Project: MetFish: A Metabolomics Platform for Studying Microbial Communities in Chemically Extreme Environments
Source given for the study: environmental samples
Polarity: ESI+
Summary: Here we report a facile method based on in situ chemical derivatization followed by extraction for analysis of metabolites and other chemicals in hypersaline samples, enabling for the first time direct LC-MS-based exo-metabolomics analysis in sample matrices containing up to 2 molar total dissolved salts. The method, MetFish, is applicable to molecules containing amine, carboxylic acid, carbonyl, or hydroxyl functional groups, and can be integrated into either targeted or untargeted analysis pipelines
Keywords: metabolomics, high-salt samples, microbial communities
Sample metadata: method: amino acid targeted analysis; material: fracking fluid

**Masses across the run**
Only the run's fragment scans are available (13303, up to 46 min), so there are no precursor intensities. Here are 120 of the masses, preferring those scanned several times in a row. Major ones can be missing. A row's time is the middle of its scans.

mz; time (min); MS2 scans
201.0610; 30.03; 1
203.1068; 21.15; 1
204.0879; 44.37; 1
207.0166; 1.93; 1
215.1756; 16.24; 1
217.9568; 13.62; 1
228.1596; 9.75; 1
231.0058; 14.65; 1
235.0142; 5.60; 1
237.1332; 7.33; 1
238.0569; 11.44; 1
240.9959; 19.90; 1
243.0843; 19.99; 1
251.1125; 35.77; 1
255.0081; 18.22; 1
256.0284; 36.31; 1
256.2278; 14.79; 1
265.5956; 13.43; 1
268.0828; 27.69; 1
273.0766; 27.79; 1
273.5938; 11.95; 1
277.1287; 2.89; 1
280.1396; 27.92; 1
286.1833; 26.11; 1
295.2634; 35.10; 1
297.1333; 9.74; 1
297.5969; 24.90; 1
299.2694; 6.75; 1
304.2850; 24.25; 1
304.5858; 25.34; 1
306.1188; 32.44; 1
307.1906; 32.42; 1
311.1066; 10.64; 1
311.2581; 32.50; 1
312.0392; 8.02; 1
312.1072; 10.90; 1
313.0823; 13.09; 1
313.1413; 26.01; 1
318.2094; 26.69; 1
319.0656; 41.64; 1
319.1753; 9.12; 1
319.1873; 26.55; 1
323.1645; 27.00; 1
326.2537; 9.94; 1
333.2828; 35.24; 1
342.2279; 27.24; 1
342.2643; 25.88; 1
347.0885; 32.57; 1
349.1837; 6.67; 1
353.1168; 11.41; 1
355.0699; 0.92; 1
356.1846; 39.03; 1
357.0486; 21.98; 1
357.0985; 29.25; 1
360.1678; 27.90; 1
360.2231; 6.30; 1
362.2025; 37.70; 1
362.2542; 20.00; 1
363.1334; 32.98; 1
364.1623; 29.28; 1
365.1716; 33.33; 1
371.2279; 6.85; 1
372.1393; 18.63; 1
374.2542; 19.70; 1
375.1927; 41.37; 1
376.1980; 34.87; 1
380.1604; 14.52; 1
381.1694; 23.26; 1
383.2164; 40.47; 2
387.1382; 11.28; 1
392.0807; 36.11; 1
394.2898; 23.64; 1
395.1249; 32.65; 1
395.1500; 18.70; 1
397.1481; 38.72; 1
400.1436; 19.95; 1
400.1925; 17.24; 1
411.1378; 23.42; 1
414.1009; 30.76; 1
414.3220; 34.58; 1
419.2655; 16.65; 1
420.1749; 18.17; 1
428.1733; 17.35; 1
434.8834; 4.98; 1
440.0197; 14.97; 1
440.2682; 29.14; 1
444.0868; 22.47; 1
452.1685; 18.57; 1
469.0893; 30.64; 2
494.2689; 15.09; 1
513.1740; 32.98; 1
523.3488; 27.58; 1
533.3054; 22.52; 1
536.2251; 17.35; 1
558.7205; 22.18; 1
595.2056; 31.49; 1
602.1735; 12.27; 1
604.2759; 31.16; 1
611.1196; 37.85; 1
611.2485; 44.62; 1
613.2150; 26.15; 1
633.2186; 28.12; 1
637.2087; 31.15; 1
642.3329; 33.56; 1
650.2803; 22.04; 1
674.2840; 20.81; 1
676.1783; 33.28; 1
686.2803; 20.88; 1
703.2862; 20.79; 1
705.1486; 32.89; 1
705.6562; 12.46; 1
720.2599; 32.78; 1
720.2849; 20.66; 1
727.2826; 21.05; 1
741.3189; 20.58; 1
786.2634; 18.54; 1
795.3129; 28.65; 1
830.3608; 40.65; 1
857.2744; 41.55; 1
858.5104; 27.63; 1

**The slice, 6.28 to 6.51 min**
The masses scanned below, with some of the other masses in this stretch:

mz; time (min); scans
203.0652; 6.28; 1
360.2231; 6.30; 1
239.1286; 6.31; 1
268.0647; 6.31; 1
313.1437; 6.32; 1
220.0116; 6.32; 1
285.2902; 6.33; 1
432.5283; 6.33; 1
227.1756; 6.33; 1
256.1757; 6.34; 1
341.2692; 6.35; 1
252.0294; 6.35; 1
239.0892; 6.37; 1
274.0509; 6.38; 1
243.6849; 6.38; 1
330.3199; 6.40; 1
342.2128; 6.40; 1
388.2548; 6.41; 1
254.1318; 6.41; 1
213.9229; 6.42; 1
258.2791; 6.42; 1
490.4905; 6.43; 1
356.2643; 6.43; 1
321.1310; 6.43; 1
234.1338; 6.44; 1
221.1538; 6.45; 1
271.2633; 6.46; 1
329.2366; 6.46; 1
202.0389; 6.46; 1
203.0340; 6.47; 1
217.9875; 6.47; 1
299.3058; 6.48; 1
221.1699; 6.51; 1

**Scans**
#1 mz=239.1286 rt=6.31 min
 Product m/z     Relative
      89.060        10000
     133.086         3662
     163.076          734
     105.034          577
Ranked ion formulas (unconfirmed): C13H19O4+ 0.82. The first would be C13H18O4 as [M+H]+. Under C13H19O4+: fragment formulas: 163.076 C10H11O2+, 133.086 C6H13O3+, 105.034 C7H5O+, 89.060 C4H9O2+. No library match.

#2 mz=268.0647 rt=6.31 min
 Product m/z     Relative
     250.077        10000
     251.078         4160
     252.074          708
Best ion formula, uncertain: C12H14NO4S+. A better scan would help confirm this. Some main peaks are unassigned, so the spectrum may be mixed.

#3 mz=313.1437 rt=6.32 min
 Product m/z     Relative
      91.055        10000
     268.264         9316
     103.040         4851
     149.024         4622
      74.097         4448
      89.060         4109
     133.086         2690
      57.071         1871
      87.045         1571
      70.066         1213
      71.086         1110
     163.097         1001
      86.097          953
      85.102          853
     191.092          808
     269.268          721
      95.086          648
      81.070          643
By mass alone: 103.040 C4H7O3+, 95.086 C7H11+, 91.055 C7H7+, 89.060 C4H9O2+, 87.045 C4H7O2+, 86.097 C5H12N+, 85.102 C6H13+, 81.070 C6H9+, 74.097 C4H12N+, 71.086 C5H11+, 70.066 C4H8N+, 57.071 C4H9+. Commonly read as 91.055 (benzyl or tropylium), 89.060 (polyethylene glycol unit), though other structures fit. Formula: undetermined. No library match.

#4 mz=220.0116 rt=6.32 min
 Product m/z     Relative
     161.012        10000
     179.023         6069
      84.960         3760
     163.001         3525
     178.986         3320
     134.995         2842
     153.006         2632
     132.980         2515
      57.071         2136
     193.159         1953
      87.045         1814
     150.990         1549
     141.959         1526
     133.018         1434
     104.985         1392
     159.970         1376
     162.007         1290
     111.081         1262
Probably not a sample metabolite as such: calcium adduct ion, CaC3H8N4O5+.

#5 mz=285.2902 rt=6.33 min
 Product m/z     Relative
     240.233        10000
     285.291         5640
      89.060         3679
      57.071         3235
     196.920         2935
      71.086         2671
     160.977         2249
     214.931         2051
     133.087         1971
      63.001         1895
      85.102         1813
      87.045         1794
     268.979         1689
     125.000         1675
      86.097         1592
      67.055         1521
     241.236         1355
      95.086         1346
[M+H]+ of C17H36N2O; a weak lead is N-[3-(Dimethylamino)propyl]dodecanamide, CCCCCCCCCCCC(=O)NCCCN(C)C or something close to it.
Possible structures for C17H36N2O [M+H]+ (probability): 31% N-[3-(Dimethylamino)propyl]dodecanamide, CCCCCCCCCCCC(=O)NCCCN(C)C; 5% N-[2-(dimethylamino)ethyl]tridecanamide, CCCCCCCCCCCCC(=O)NCCN(C)C; 64% none of these
Annotated peaks: 57.071 C4H9+; 67.055 C5H7+; 71.086 C5H11+; 85.102 C6H13+; 86.097 C5H12N+; 95.086 C7H11+; 240.233 C15H30NO+ (loss of C2H7N); 285.291 C17H37N2O+ (precursor)

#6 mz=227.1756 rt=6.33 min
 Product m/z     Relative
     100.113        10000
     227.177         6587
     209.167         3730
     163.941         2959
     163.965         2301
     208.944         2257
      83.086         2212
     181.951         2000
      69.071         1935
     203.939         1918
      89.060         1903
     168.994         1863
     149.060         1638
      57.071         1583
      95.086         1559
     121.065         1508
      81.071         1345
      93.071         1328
Best ion formula, uncertain: C12H23N2O2+.
Possible structures for C12H22N2O2 [M+H]+ (probability): 13% methyl 2-diazoundecanoate, CCCCCCCCCC(=[N+]=[N-])C(=O)OC; 87% none of these
Annotated peaks: 57.071 C4H9+; 69.071 C5H9+; 81.071 C6H9+; 83.086 C6H11+; 93.071 C7H9+; 95.086 C7H11+; 100.113 C6H14N+; 121.065 C8H9O+; 209.167 C12H21N2O+ (loss of H2O); 227.177 C12H23N2O2+ (precursor)

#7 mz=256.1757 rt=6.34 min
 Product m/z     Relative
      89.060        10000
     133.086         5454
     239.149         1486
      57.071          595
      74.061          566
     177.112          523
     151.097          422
Likely pentaethylene glycol, OCCOCCOCCOCCOCCO (C10H22O6, [M+NH4]+).
Possible structures for C10H22O6 [M+NH4]+ (probability): 88% pentaethylene glycol, OCCOCCOCCOCCOCCO; 12% none of these
Annotated peaks: 57.071 C4H9+; 89.060 C4H9O2+ (piece *CCOCCO); 133.086 C6H13O3+ (piece *CCOCCOCCO); 151.097 C6H15O4+ (piece *OCCOCCOCCO); 177.112 C8H17O4+ (piece *CCOCCOCCOCCO); 239.149 C10H23O6+ (loss of NH3)

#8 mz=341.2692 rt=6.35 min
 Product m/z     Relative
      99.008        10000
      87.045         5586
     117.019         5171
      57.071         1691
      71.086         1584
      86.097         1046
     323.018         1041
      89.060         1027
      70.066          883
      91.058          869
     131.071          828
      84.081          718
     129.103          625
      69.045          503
By mass alone: 131.071 C6H11O3+, 99.008 C4H3O3+, 89.060 C4H9O2+, 87.045 C4H7O2+, 86.097 C5H12N+, 84.081 C5H10N+, 71.086 C5H11+, 70.066 C4H8N+, 69.045 C3H5N2+, 57.071 C4H9+. Formula: undetermined. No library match.

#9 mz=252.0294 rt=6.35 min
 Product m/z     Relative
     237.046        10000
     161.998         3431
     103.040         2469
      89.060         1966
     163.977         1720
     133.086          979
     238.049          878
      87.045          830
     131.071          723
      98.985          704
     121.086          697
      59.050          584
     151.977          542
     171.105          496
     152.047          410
Probably not a sample metabolite as such: iron adduct ion, FeC7H16O6+.

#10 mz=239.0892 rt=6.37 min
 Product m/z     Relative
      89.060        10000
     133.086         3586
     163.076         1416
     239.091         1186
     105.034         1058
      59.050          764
Composition C10H16NaO5+; not identified further. This ion alone may not settle the call.
Annotated peaks: 59.050 C3H7O+; 89.060 C4H9O2+; 105.034 C7H5O+; 133.086 C6H13O3+; 163.076 C10H11O2+; 239.091 C10H16NaO5+ (precursor)

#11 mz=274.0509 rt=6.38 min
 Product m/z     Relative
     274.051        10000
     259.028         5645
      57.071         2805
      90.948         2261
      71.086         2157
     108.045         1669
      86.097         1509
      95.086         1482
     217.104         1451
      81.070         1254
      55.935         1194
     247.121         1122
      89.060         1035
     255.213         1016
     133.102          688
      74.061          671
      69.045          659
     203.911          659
C12H13NNaO3S+; most likely C12H13NO3S as [M+Na]+. No structure assigned. This ion alone may not settle the call.
Annotated peaks: 57.071 C4H9+; 74.061 C3H8NO+; 81.070 C6H9+; 95.086 C7H11+; 108.045 C6H6NO+; 133.102 C10H13+; 259.028 C11H10NNaO3S+•; 274.051 C12H13NNaO3S+ (precursor)

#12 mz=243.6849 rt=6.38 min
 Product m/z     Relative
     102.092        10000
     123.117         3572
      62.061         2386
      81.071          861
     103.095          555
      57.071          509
Formula: undetermined. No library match.

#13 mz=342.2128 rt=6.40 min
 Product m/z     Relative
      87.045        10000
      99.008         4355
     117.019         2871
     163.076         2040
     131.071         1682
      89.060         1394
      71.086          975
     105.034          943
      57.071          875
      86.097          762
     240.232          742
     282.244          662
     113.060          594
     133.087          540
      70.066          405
Best ion formula, uncertain: C14H32NO8+.
Annotated peaks: 57.071 C4H9+; 70.066 C4H8N+; 71.086 C5H11+; 86.097 C5H12N+; 87.045 C4H7O2+; 89.060 C4H9O2+; 99.008 C4H3O3+; 105.034 C7H5O+; 113.060 C6H9O2+; 117.019 C4H5O4+; 131.071 C6H11O3+; 133.087 C6H13O3+; 163.076 C10H11O2+

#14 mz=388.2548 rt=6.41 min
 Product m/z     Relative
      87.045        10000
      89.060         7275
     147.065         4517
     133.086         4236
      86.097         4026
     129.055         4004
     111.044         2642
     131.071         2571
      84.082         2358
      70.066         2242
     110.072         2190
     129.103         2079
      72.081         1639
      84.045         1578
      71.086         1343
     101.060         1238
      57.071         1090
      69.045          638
Best ion formula, uncertain: C16H38NO9+.
Annotated peaks: 57.071 C4H9+; 71.086 C5H11+; 87.045 C4H7O2+; 89.060 C4H9O2+; 101.060 C5H9O2+; 111.044 C6H7O2+; 129.055 C6H9O3+; 131.071 C6H11O3+; 133.086 C6H13O3+; 147.065 C6H11O4+

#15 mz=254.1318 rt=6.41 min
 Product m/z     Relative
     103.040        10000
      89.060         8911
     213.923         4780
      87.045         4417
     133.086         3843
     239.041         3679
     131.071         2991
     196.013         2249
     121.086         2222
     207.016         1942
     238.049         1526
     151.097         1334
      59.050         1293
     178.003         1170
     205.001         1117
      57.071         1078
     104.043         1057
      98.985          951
By mass alone: 59.050 C3H7O+, 57.071 C4H9+. Formula: undetermined. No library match.

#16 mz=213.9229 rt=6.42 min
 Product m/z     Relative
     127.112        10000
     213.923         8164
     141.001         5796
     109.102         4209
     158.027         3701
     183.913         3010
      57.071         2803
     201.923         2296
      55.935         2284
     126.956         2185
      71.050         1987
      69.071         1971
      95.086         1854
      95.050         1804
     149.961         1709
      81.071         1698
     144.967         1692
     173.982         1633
Losses from the precursor: CH2O to 183.913. Formula: undetermined. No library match.

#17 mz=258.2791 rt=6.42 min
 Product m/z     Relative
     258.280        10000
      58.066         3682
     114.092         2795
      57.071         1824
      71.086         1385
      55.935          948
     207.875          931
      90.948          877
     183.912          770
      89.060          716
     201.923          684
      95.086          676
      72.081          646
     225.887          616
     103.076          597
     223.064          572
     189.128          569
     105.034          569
Best ion formula, uncertain: C16H36NO+.

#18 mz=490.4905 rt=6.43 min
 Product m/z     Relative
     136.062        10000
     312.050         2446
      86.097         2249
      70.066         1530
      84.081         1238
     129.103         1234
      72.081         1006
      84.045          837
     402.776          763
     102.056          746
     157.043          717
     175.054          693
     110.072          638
By mass alone: 110.072 C5H8N3+, 102.056 C4H8NO2+, 86.097 C5H12N+, 84.081 C5H10N+, 84.045 C4H6NO+, 72.081 C4H10N+, 70.066 C4H8N+. Commonly read as 86.097 (leucine or isoleucine immonium), 70.066 (proline immonium), though other structures fit. Formula: undetermined. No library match.

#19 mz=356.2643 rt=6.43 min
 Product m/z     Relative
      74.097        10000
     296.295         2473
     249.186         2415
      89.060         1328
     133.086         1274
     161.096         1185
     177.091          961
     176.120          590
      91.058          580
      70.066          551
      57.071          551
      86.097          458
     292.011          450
By mass alone: 133.086 C6H13O3+, 89.060 C4H9O2+, 74.097 C4H12N+, 70.066 C4H8N+, 57.071 C4H9+. Formula: undetermined. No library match.

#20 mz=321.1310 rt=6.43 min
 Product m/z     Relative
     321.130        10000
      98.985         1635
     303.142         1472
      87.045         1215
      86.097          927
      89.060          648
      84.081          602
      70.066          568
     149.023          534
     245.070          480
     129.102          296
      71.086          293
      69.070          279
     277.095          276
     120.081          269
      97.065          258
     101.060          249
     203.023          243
By mass alone: 120.081 C8H10N+, 89.060 C4H9O2+, 87.045 C4H7O2+, 86.097 C5H12N+, 84.081 C5H10N+, 71.086 C5H11+, 70.066 C4H8N+, 69.070 C5H9+. Commonly read as 120.081 (phenylalanine immonium), 89.060 (polyethylene glycol unit), 86.097 (leucine or isoleucine immonium), though other structures fit. Formula: undetermined. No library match.

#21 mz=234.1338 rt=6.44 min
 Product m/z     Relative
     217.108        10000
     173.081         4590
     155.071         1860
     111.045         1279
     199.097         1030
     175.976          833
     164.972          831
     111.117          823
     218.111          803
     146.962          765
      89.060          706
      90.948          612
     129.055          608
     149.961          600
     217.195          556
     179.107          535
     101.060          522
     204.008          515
Composition C10H20NO5+; not identified further.
Annotated peaks: 89.060 C4H9O2+; 101.060 C5H9O2+; 111.045 C6H7O2+; 111.117 C8H15+; 129.055 C6H9O3+; 155.071 C8H11O3+; 173.081 C8H13O4+ (loss of C2H7NO); 199.097 C10H15O4+ (loss of H2O + NH3); 217.108 C10H17O5+ (loss of NH3)

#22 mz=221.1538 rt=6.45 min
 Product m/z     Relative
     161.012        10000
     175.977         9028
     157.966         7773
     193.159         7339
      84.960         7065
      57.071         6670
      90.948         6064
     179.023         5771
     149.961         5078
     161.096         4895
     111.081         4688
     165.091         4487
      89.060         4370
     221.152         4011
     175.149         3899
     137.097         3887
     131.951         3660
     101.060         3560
C14H21O2+; most likely C14H20O2 as [M+H]+. No structure assigned. Some main peaks are unassigned, so the spectrum may be mixed.

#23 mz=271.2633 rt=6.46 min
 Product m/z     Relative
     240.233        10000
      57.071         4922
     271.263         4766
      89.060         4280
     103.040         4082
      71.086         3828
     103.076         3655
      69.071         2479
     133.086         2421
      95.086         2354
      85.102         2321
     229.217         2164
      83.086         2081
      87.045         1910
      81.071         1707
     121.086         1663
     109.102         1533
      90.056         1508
C17H35O2+; most likely C17H34O2 as [M+H]+. No structure assigned.
Annotated peaks: 57.071 C4H9+; 69.071 C5H9+; 71.086 C5H11+; 81.071 C6H9+; 83.086 C6H11+; 85.102 C6H13+; 87.045 C4H7O2+; 95.086 C7H11+; 103.076 C5H11O2+; 109.102 C8H13+; 229.217 C14H29O2+ (loss of C3H6); 271.263 C17H35O2+ (precursor)

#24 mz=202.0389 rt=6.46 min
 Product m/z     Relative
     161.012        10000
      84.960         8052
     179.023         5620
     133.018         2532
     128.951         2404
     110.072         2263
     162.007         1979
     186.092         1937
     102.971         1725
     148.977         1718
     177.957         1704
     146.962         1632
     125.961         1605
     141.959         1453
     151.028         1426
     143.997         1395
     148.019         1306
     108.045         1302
By mass alone: 110.072 C5H8N3+, 108.045 C6H6NO+. Commonly read as 110.072 (histidine immonium), though other structures fit. Formula: undetermined. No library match.

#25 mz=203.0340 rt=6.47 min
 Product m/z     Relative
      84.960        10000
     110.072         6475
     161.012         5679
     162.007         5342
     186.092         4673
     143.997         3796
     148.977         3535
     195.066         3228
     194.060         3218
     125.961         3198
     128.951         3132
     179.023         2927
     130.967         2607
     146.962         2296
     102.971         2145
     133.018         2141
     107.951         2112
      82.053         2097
By mass alone: 110.072 C5H8N3+. Commonly read as 110.072 (histidine immonium), though other structures fit. Formula: undetermined. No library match.

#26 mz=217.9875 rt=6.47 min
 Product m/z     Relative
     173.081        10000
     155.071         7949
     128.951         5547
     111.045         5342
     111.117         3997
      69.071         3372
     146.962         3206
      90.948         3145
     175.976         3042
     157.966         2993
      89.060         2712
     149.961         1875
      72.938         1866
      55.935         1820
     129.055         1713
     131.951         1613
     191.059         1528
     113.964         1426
Losses from the precursor: C2H2O to 175.976, C2H4O2 to 157.966, C6H10O5 to 55.935. Formula: undetermined. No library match.

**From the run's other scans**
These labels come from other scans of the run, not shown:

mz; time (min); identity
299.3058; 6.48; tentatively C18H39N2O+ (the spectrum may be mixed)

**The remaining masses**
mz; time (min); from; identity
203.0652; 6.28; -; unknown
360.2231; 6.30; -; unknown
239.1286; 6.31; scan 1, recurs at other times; unknown (perhaps background, or a peak's tail)
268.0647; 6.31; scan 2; tentatively C12H14NO4S+ (the spectrum may be mixed)
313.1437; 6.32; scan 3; unknown
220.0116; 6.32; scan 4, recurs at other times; probably a calcium adduct ion (perhaps background, or a peak's tail)
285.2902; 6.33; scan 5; tentatively N-[3-(Dimethylamino)propyl]dodecanamide or an isomer, C17H36N2O [M+H]+, usually a lab contaminant
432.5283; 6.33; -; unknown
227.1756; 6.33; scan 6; tentatively C12H23N2O2+
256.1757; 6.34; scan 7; likely pentaethylene glycol, C10H22O6 [M+NH4]+, usually a lab contaminant
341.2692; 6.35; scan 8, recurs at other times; unknown (perhaps background, or a peak's tail)
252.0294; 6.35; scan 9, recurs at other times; probably an iron adduct ion (perhaps background, or a peak's tail)
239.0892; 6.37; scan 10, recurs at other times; probably C10H16NaO5+ (perhaps background, or a peak's tail)
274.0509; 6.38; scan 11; probably C12H13NO3S [M+Na]+
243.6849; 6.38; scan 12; unknown
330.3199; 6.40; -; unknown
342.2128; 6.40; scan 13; tentatively C14H32NO8+
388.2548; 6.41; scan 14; tentatively C16H38NO9+
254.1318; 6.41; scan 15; unknown
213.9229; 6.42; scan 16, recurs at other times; unknown (perhaps background, or a peak's tail)
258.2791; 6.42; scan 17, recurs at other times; tentatively C16H36NO+ (perhaps background, or a peak's tail)
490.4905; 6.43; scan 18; unknown
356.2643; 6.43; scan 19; unknown
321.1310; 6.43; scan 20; unknown
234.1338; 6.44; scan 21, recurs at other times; C10H20NO5+ (perhaps background, or a peak's tail)
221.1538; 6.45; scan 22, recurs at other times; probably C14H20O2 [M+H]+ (the spectrum may be mixed) (perhaps background, or a peak's tail)
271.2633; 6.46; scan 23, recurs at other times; probably C17H34O2 [M+H]+ (perhaps background, or a peak's tail)
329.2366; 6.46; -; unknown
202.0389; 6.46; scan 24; unknown
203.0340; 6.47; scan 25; unknown
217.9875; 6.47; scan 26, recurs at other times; unknown (perhaps background, or a peak's tail)
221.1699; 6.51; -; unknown